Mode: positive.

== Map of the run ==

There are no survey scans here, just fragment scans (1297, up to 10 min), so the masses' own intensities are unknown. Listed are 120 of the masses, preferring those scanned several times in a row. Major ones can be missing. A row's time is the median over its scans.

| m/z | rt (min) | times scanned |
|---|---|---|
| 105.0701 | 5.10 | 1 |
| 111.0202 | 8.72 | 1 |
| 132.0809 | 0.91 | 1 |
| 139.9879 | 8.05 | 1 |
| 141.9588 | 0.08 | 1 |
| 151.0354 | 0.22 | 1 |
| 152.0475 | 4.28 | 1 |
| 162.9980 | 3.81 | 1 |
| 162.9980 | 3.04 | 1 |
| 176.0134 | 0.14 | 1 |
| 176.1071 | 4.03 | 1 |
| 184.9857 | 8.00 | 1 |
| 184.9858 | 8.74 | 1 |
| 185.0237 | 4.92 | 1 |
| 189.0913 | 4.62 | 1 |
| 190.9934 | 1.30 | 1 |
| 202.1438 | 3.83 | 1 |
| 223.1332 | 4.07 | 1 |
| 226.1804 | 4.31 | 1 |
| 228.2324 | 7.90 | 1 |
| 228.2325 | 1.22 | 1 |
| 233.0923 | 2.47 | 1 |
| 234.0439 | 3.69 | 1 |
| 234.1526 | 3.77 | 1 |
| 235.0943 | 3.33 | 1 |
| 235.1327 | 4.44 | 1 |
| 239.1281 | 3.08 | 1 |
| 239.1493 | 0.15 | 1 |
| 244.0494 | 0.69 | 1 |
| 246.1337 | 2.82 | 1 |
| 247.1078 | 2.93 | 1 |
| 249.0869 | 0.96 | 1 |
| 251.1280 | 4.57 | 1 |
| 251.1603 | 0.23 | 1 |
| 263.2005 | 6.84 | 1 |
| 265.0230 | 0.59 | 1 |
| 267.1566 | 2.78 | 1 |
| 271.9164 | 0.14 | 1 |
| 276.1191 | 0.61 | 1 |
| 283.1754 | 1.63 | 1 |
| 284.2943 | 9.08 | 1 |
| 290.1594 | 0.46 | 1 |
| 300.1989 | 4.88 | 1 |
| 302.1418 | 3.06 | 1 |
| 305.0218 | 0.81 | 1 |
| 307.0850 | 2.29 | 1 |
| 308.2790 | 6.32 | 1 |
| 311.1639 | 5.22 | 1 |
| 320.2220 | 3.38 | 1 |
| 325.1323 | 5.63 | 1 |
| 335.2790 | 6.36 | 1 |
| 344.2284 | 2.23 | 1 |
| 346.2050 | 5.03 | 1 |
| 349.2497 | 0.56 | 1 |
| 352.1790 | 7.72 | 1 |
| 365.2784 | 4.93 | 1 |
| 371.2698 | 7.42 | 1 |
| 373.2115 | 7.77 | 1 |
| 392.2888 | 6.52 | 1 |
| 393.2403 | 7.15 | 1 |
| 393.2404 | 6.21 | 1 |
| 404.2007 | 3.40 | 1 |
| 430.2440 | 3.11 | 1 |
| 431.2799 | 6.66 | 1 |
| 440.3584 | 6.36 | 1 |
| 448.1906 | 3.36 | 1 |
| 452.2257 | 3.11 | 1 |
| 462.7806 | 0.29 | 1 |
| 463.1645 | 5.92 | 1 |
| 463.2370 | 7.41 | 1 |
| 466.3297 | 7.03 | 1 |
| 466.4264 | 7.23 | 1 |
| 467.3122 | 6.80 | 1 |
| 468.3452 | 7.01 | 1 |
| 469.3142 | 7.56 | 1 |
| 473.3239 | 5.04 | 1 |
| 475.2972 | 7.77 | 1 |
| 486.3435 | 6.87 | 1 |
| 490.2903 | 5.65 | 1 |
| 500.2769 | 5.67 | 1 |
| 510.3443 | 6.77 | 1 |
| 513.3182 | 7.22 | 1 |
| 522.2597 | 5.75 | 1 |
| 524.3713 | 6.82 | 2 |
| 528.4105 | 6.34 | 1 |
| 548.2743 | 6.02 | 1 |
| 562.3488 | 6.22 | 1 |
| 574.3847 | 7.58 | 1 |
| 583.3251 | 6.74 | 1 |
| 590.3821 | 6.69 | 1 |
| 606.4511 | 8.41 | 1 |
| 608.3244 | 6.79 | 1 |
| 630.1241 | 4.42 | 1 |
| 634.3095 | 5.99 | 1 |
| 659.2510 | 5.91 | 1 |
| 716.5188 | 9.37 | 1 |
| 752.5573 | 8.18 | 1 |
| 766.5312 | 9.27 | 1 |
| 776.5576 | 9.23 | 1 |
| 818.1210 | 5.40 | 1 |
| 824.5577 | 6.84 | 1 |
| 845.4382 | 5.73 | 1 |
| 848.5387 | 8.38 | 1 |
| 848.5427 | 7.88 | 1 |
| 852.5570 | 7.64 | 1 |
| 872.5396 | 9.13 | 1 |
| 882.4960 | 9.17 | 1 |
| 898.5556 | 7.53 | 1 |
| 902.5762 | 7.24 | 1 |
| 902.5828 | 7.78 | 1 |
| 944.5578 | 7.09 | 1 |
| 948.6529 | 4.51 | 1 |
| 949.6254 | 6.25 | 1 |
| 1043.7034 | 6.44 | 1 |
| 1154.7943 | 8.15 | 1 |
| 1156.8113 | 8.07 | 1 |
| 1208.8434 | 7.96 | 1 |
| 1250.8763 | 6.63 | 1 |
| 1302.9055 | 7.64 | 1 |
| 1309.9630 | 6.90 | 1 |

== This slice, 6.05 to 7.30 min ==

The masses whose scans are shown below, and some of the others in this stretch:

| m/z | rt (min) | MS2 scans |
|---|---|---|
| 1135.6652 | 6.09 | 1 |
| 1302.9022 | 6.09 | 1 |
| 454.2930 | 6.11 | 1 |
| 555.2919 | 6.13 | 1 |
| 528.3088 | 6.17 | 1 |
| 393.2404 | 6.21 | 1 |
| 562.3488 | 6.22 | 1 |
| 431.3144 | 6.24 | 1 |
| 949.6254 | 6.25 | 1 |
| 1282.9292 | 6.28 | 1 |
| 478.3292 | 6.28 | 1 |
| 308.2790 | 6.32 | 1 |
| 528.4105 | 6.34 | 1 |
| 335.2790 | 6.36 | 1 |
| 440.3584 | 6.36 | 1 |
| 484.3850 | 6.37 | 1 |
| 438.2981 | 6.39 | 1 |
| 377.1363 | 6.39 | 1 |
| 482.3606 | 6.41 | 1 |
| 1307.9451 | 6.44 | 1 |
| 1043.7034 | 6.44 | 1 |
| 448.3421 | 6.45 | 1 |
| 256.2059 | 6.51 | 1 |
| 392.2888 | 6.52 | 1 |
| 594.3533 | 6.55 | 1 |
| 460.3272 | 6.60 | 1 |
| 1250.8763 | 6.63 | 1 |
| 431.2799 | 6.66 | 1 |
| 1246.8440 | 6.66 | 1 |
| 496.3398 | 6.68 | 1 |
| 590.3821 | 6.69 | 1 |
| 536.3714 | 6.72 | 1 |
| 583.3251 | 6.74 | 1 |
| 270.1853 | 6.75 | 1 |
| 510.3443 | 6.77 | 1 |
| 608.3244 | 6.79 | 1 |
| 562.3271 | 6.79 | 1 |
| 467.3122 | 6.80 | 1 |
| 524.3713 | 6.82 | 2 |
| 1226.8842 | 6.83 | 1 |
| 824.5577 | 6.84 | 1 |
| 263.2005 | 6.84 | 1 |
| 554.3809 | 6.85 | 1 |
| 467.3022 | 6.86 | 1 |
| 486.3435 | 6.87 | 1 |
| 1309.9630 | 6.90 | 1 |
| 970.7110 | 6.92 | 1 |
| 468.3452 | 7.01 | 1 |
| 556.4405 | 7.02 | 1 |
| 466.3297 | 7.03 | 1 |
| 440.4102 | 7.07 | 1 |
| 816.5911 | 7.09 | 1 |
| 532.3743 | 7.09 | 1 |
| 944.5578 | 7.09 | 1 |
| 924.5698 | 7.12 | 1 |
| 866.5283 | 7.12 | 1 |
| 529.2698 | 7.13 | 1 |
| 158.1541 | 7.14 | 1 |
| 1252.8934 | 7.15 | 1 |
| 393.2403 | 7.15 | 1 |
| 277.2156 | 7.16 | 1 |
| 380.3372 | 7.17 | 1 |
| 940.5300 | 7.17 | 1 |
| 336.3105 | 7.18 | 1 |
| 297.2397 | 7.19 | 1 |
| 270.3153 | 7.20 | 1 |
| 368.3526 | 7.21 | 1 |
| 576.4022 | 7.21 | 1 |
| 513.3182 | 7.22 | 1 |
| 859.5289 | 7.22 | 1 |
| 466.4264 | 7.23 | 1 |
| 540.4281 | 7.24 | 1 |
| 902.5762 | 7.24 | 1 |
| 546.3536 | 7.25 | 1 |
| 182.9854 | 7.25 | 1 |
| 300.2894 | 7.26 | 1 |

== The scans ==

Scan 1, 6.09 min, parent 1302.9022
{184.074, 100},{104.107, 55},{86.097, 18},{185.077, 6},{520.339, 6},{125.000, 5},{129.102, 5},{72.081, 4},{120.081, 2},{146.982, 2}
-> Low-mass fragments fit 104.107 C5H14NO+, 86.097 C5H12N+.

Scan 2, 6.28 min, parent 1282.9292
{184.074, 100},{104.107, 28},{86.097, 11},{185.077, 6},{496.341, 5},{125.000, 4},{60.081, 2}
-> Low-mass fragments fit 104.107 C5H14NO+, 86.097 C5H12N+.

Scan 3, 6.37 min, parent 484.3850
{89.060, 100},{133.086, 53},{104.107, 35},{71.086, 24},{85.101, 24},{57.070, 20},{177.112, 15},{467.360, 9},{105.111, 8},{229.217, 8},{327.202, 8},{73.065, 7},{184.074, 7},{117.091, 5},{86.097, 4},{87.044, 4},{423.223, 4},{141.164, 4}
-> Composition C24H54NO8+; not identified further. Class: Organooxygen compounds.
Assigned peaks:
m/z 57.070 C4H9+
m/z 71.086 C5H11+
m/z 73.065 C4H9O+
m/z 85.101 C6H13+
m/z 87.044 C4H7O2+
m/z 89.060 C4H9O2+
m/z 117.091 C6H13O2+
m/z 133.086 C6H13O3+
m/z 177.112 C8H17O4+
m/z 229.217 C14H29O2+
m/z 327.202 C14H31O8+
m/z 467.360 C24H51O8+

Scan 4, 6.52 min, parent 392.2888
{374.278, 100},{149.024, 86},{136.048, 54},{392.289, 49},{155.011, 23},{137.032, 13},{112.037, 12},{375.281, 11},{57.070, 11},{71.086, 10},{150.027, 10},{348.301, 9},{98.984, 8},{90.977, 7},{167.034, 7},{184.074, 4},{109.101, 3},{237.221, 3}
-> Likely formula C20H39N3O3 ([M+Na]+, ion C20H39N3NaO3+).
Assigned peaks:
m/z 57.070 C4H9+
m/z 71.086 C5H11+
m/z 112.037 C3H7NNaO2+
m/z 136.048 C4H7N3NaO+
m/z 137.032 C4H6N2NaO2+
m/z 149.024 C8H5O3+
m/z 374.278 C20H37N3NaO2+
m/z 392.289 C20H39N3NaO3+ precursor

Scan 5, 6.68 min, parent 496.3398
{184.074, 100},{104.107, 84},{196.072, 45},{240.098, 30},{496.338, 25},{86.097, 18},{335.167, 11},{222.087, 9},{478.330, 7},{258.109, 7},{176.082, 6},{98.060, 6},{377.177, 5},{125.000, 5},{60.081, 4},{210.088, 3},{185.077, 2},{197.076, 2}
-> Fragments are those of a lysophosphatidylcholine. Mass fits LPC 16:0, C24H50NO7P, as [M+H]+.
Assigned peaks:
m/z 86.097 C5H12N+
m/z 98.060 C5H8NO+
m/z 104.107 C5H14NO+
m/z 125.000 C2H6O4P+
m/z 184.074 C5H15NO4P+
m/z 478.330 C24H49NO6P+
m/z 496.338 C24H51NO7P+ precursor

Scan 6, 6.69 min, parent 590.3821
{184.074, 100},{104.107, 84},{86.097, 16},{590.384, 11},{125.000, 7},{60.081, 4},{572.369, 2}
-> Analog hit: LPC 18:2 | [M+H]+ | delta +70.0419 | +C4H6O. (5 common, 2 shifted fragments) So [M+H]+ of C30H56NO8P. The formula is firmer than the structure.
Assigned peaks:
m/z 86.097 C5H12N+
m/z 104.107 C5H14NO+
m/z 125.000 C2H6O4P+
m/z 184.074 C5H15NO4P+
m/z 590.384 C30H57NO8P+ precursor

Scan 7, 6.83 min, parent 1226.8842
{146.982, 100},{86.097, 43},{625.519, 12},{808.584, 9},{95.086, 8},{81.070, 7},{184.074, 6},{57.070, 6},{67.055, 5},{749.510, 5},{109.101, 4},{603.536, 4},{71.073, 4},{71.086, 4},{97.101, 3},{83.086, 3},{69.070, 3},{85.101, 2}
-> Low-mass fragments fit 95.086 C7H11+, 86.097 C5H12N+, 81.070 C6H9+, 67.055 C5H7+, 57.070 C4H9+.

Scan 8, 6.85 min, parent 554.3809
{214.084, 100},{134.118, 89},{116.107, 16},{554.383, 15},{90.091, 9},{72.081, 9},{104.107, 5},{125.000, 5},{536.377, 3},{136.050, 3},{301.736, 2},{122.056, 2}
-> Composition C27H57NO8P+; not identified further. Class: Glycerophospholipids.
Assigned peaks:
m/z 72.081 C4H10N+
m/z 90.091 C4H12NO+
m/z 104.107 C5H14NO+
m/z 116.107 C6H14NO+
m/z 125.000 C2H6O4P+
m/z 134.118 C6H16NO2+
m/z 214.084 C6H17NO5P+
m/z 554.383 C27H57NO8P+ precursor

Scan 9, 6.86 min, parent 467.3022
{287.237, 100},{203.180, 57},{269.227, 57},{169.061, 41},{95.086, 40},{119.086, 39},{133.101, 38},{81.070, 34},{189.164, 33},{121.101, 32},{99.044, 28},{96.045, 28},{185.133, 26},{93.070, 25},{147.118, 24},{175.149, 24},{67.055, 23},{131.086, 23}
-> Composition C26H43O7+; not identified further.
Assigned peaks:
m/z 67.055 C5H7+
m/z 81.070 C6H9+
m/z 93.070 C7H9+
m/z 95.086 C7H11+
m/z 99.044 C5H7O2+
m/z 119.086 C9H11+
m/z 121.101 C9H13+
m/z 131.086 C10H11+
m/z 133.101 C10H13+
m/z 147.118 C11H15+
m/z 175.149 C13H19+
m/z 185.133 C14H17+
m/z 189.164 C14H21+
m/z 203.180 C15H23+
m/z 269.227 C20H29+
m/z 287.237 C20H31O+

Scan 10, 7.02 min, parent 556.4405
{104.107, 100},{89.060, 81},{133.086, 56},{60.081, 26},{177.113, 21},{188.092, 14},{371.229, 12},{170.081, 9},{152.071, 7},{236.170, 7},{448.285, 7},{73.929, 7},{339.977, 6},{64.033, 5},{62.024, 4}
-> Composition C28H62NO9+; not identified further. Class: Organooxygen compounds.
Assigned peaks:
m/z 89.060 C4H9O2+
m/z 133.086 C6H13O3+
m/z 152.071 C8H10NO2+
m/z 170.081 C8H12NO3+
m/z 177.113 C8H17O4+
m/z 188.092 C8H14NO4+
m/z 371.229 C16H35O9+

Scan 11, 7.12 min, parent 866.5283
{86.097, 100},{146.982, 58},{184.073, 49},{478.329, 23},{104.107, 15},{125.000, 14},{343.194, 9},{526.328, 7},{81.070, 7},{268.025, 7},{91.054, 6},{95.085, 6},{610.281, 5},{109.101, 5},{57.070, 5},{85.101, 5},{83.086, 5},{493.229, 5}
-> Low-mass fragments fit 104.107 C5H14NO+, 95.085 C7H11+, 91.054 C7H7+, 86.097 C5H12N+, 81.070 C6H9+.

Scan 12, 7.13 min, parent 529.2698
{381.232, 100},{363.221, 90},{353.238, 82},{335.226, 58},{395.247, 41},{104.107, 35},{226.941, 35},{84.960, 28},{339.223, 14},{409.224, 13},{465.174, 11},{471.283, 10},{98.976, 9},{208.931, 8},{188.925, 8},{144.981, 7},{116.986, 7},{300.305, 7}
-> Neutral losses: C6H8O6 to 353.238. Low-mass fragments fit 104.107 C5H14NO+.

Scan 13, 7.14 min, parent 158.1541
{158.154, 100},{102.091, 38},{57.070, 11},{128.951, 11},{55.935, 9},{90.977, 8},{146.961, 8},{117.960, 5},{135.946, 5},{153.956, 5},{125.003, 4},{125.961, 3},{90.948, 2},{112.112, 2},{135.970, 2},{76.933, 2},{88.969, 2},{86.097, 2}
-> Likely formula C9H19NO ([M+H]+, ion C9H20NO+).

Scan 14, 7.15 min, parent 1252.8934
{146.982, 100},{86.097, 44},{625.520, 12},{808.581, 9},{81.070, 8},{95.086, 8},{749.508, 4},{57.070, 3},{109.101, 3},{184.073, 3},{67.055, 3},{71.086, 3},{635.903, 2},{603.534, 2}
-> Low-mass fragments fit 95.086 C7H11+, 86.097 C5H12N+, 81.070 C6H9+.

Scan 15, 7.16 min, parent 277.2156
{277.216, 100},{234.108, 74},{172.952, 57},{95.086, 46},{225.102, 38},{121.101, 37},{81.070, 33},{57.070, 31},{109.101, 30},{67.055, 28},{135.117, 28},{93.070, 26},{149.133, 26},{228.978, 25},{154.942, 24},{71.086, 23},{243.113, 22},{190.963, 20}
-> Tentative composition C18H29O2+.
Assigned peaks:
m/z 57.070 C4H9+
m/z 67.055 C5H7+
m/z 71.086 C5H11+
m/z 81.070 C6H9+
m/z 93.070 C7H9+
m/z 95.086 C7H11+
m/z 109.101 C8H13+
m/z 121.101 C9H13+
m/z 135.117 C10H15+
m/z 149.133 C11H17+
m/z 277.216 C18H29O2+ precursor

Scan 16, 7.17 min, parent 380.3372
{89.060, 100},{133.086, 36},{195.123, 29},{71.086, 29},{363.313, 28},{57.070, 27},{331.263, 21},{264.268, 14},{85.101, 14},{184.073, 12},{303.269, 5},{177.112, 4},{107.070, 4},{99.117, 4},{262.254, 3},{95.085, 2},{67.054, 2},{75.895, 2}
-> [M+NH4]+ of C20H42O5; a weak lead is 3,6,9,12-Tetraoxatetracosan-1-ol, CCCCCCCCCCCCOCCOCCOCCOCCO or something close to it. Class: Organooxygen compounds.
Assigned peaks:
m/z 57.070 C4H9+
m/z 71.086 C5H11+
m/z 85.101 C6H13+
m/z 195.123 C8H19O5+

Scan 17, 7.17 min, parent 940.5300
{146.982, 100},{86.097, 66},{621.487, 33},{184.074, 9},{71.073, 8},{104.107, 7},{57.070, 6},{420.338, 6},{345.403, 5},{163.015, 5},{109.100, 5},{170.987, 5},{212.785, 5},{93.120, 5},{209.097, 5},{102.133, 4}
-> Low-mass fragments fit 104.107 C5H14NO+, 86.097 C5H12N+, 57.070 C4H9+.

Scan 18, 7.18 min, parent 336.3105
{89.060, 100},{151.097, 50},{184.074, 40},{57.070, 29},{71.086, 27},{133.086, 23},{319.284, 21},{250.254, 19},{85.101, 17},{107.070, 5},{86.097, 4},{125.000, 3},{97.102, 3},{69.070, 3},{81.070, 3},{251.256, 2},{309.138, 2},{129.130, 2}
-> Neutral losses: NH3 to 319.284. Low-mass fragments fit 151.097 C6H15O4+, 133.086 C6H13O3+, 89.060 C4H9O2+, 85.101 C6H13+, 71.086 C5H11+, 57.070 C4H9+.

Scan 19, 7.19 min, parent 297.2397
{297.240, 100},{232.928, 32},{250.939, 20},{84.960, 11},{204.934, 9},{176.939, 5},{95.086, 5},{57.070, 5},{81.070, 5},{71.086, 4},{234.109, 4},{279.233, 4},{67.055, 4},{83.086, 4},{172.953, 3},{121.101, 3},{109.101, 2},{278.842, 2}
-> Likely inorganic or metal-containing ion.

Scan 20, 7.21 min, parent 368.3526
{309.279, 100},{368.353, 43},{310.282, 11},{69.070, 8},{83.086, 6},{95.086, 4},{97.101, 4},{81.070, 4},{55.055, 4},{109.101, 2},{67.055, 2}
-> Tentatively the lipid FA 18:1 ester of choline (C23H46NO2, [M]+).
Assigned peaks:
m/z 69.070 C5H9+
m/z 83.086 C6H11+
m/z 95.086 C7H11+
m/z 97.101 C7H13+
m/z 309.279 C20H37O2+
m/z 368.353 C23H46NO2+ precursor

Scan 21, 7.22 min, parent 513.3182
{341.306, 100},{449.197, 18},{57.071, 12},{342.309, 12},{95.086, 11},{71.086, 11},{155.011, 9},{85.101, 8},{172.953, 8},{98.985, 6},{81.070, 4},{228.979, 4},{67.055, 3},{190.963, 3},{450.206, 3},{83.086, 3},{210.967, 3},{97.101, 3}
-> Tentatively the lipid LPG 18:0 (C24H49O9P, [M+H]+).
Assigned peaks:
m/z 57.071 C4H9+
m/z 71.086 C5H11+
m/z 81.070 C6H9+
m/z 85.101 C6H13+
m/z 95.086 C7H11+
m/z 98.985 H4O4P+
m/z 155.011 C3H8O5P+
m/z 341.306 C21H41O3+

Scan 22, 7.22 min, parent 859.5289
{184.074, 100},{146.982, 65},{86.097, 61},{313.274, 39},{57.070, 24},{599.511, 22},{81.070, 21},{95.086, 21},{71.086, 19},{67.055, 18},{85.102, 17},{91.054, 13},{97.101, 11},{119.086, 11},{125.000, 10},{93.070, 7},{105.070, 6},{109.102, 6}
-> Low-mass fragments fit 119.086 C9H11+, 109.102 C8H13+, 105.070 C8H9+, 97.101 C7H13+, 95.086 C7H11+, 93.070 C7H9+, 91.054 C7H7+, 86.097 C5H12N+, 85.102 C6H13+, 81.070 C6H9+, 71.086 C5H11+, 67.055 C5H7+, 57.070 C4H9+.

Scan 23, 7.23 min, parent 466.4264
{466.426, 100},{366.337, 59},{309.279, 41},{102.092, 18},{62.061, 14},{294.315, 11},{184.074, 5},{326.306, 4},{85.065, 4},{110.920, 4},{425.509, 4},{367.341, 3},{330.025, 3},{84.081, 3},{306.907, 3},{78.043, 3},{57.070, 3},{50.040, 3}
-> Likely formula C29H55NO3 ([M+H]+, ion C29H56NO3+). Class: Fatty Acyls.
Assigned peaks:
m/z 57.070 C4H9+
m/z 62.061 C2H8NO+
m/z 84.081 C5H10N+
m/z 85.065 C5H9O+
m/z 102.092 C5H12NO+
m/z 309.279 C20H37O2+
m/z 326.306 C20H40NO2+
m/z 366.337 C23H44NO2+
m/z 466.426 C29H56NO3+ precursor
Structure candidates for C29H55NO3 [M+H]+, most likely first:
CCCCCCCCC=CCCCCCCCC(=O)OCCN1C(C)(C)CC(O)CC1(C)C (in silico): 17%
none of these: 83%

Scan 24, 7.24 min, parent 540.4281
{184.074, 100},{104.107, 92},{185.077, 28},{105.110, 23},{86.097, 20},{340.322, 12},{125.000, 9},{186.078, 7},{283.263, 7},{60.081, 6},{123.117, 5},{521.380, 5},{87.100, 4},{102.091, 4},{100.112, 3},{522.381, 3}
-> Low-mass fragments fit 123.117 C9H15+, 104.107 C5H14NO+, 86.097 C5H12N+, 60.081 C3H10N+.

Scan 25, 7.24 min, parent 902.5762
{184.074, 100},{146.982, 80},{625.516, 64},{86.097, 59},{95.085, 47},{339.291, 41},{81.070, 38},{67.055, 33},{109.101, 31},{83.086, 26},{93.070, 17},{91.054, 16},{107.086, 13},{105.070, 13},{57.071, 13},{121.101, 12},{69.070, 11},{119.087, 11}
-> Tentative composition C45H86NNaO13P+. Another ion of the same compound would help confirm this.
Assigned peaks:
m/z 57.071 C4H9+
m/z 67.055 C5H7+
m/z 69.070 C5H9+
m/z 81.070 C6H9+
m/z 83.086 C6H11+
m/z 86.097 C5H12N+
m/z 91.054 C7H7+
m/z 93.070 C7H9+
m/z 95.085 C7H11+
m/z 105.070 C8H9+
m/z 107.086 C8H11+
m/z 109.101 C8H13+
m/z 119.087 C9H11+
m/z 121.101 C9H13+
m/z 146.982 C2H5NaO4P+

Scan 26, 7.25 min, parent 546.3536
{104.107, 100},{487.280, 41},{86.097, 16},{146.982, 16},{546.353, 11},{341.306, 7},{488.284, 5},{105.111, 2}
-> Likely formula C26H54NO7P ([M+Na]+, ion C26H54NNaO7P+). Class: Glycerophospholipids.
Assigned peaks:
m/z 86.097 C5H12N+
m/z 104.107 C5H14NO+
m/z 146.982 C2H5NaO4P+
m/z 341.306 C21H41O3+
m/z 487.280 C23H45NaO7P+
m/z 546.353 C26H54NNaO7P+ precursor

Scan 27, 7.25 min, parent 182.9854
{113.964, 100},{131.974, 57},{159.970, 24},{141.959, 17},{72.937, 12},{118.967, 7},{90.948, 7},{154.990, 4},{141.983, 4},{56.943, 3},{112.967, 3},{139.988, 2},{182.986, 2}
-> Likely inorganic or metal-containing ion.

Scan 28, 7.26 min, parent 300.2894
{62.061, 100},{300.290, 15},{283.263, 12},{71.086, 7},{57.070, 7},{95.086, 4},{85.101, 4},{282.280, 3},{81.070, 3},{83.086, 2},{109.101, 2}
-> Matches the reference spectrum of Palmitoylethanolamide. Formula C18H37NO2, ion [M+H]+, structure CCCCCCCCCCCCCCCC(=O)NCCO. In shorthand, NAE 16:0. Branching and double-bond position are not determined by this spectrum. Class: Carboximidic acids and derivatives.
Assigned peaks:
m/z 57.070 C4H9+
m/z 62.061 C2H8NO+
m/z 71.086 C5H11+
m/z 81.070 C6H9+
m/z 83.086 C6H11+
m/z 85.101 C6H13+
m/z 95.086 C7H11+
m/z 109.101 C8H13+
m/z 282.280 C18H36NO+
m/z 283.263 C18H35O2+
m/z 300.290 C18H38NO2+ precursor

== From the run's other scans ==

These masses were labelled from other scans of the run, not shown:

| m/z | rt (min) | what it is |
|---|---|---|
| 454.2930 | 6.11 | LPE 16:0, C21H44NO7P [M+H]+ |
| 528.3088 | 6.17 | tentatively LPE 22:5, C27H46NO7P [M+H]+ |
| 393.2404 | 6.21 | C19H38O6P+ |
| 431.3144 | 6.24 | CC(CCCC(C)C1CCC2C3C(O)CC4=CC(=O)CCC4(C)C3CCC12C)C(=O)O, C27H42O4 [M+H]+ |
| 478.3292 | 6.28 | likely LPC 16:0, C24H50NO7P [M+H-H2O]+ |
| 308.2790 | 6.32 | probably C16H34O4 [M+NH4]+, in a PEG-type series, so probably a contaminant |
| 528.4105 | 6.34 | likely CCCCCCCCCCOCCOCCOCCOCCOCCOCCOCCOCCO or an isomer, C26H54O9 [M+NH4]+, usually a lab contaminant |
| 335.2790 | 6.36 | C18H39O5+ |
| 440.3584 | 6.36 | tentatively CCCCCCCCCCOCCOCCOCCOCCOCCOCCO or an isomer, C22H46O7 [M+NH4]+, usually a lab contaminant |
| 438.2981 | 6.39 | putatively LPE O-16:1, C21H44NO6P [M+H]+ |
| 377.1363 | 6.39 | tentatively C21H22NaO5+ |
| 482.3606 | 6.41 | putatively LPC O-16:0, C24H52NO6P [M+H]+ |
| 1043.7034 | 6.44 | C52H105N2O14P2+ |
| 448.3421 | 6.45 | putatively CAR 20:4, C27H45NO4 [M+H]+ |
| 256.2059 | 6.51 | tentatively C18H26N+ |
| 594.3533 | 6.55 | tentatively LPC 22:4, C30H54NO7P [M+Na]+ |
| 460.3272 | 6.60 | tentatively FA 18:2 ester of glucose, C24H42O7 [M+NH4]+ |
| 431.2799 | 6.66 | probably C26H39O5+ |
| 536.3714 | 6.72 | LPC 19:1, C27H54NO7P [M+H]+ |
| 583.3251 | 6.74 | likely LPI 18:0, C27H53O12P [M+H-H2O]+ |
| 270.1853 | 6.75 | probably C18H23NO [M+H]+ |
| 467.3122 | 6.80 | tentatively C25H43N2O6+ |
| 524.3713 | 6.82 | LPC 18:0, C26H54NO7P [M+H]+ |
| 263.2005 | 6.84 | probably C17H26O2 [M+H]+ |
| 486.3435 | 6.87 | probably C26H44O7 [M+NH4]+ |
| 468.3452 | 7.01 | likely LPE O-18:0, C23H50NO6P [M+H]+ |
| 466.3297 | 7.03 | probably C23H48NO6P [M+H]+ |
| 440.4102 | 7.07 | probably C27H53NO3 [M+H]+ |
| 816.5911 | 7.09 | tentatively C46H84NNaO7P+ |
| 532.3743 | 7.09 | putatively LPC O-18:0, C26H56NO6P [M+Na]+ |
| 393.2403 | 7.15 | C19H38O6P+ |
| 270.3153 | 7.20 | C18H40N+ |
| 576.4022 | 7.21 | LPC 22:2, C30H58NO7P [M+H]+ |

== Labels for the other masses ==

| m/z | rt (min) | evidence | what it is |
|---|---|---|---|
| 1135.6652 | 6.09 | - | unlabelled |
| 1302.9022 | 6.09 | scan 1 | unlabelled |
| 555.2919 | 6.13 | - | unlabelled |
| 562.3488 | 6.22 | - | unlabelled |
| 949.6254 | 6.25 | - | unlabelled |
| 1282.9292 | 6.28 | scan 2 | unlabelled |
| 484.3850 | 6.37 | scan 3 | C24H54NO8+, in a PEG-type series, so probably a contaminant |
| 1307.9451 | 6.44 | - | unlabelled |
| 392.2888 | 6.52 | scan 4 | probably C20H39N3O3 [M+Na]+ |
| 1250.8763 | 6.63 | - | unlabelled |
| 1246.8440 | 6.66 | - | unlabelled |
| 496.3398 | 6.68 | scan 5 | LPC 16:0, C24H50NO7P [M+H]+ |
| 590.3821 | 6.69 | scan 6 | probably C30H56NO8P [M+H]+ |
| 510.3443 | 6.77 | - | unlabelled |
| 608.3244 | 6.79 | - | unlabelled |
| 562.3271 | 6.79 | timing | probably [M+K]+ of the molecule that gives 524.3713 (LPC 18:0) |
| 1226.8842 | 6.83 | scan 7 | unlabelled |
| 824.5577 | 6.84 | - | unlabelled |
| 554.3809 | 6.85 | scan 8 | C27H57NO8P+ |
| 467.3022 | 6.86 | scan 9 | C26H43O7+ |
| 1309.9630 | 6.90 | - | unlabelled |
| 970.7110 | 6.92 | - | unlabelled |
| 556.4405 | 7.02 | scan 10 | C28H62NO9+ |
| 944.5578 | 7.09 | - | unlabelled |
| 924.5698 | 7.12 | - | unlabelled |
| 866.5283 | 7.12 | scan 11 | unlabelled |
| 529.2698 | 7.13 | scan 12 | unlabelled |
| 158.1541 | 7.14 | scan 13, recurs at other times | probably C9H19NO [M+H]+ (perhaps background, or a peak's tail) |
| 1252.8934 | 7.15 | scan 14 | unlabelled |
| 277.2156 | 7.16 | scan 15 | tentatively C18H29O2+ |
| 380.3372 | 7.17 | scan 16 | tentatively 3,6,9,12-Tetraoxatetracosan-1-ol or an isomer, C20H42O5 [M+NH4]+, usually a lab contaminant |
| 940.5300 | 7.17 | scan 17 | unlabelled |
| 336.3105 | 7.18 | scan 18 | unlabelled |
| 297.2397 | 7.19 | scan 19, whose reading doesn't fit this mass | unlabelled |
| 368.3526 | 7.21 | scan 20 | tentatively FA 18:1 ester of choline, C23H46NO2 [M]+ |
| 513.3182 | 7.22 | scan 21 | tentatively LPG 18:0, C24H49O9P [M+H]+ |
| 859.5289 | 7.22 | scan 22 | unlabelled |
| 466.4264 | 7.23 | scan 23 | probably C29H55NO3 [M+H]+ |
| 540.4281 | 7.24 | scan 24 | unlabelled |
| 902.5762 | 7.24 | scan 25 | tentatively C45H86NNaO13P+ |
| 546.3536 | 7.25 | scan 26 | probably C26H54NO7P [M+Na]+ |
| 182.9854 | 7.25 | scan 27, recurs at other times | probably an inorganic or metal-containing ion (perhaps background, or a peak's tail) |
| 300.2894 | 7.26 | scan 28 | putatively Palmitoylethanolamide or an isomer, C18H37NO2 [M+H]+ |

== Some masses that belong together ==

- At 6.82 min, 2 masses probably come from one molecule, LPC 18:0 (C26H54NO7P): 524.3713 [M+H]+ and 562.3271 [M+K]+.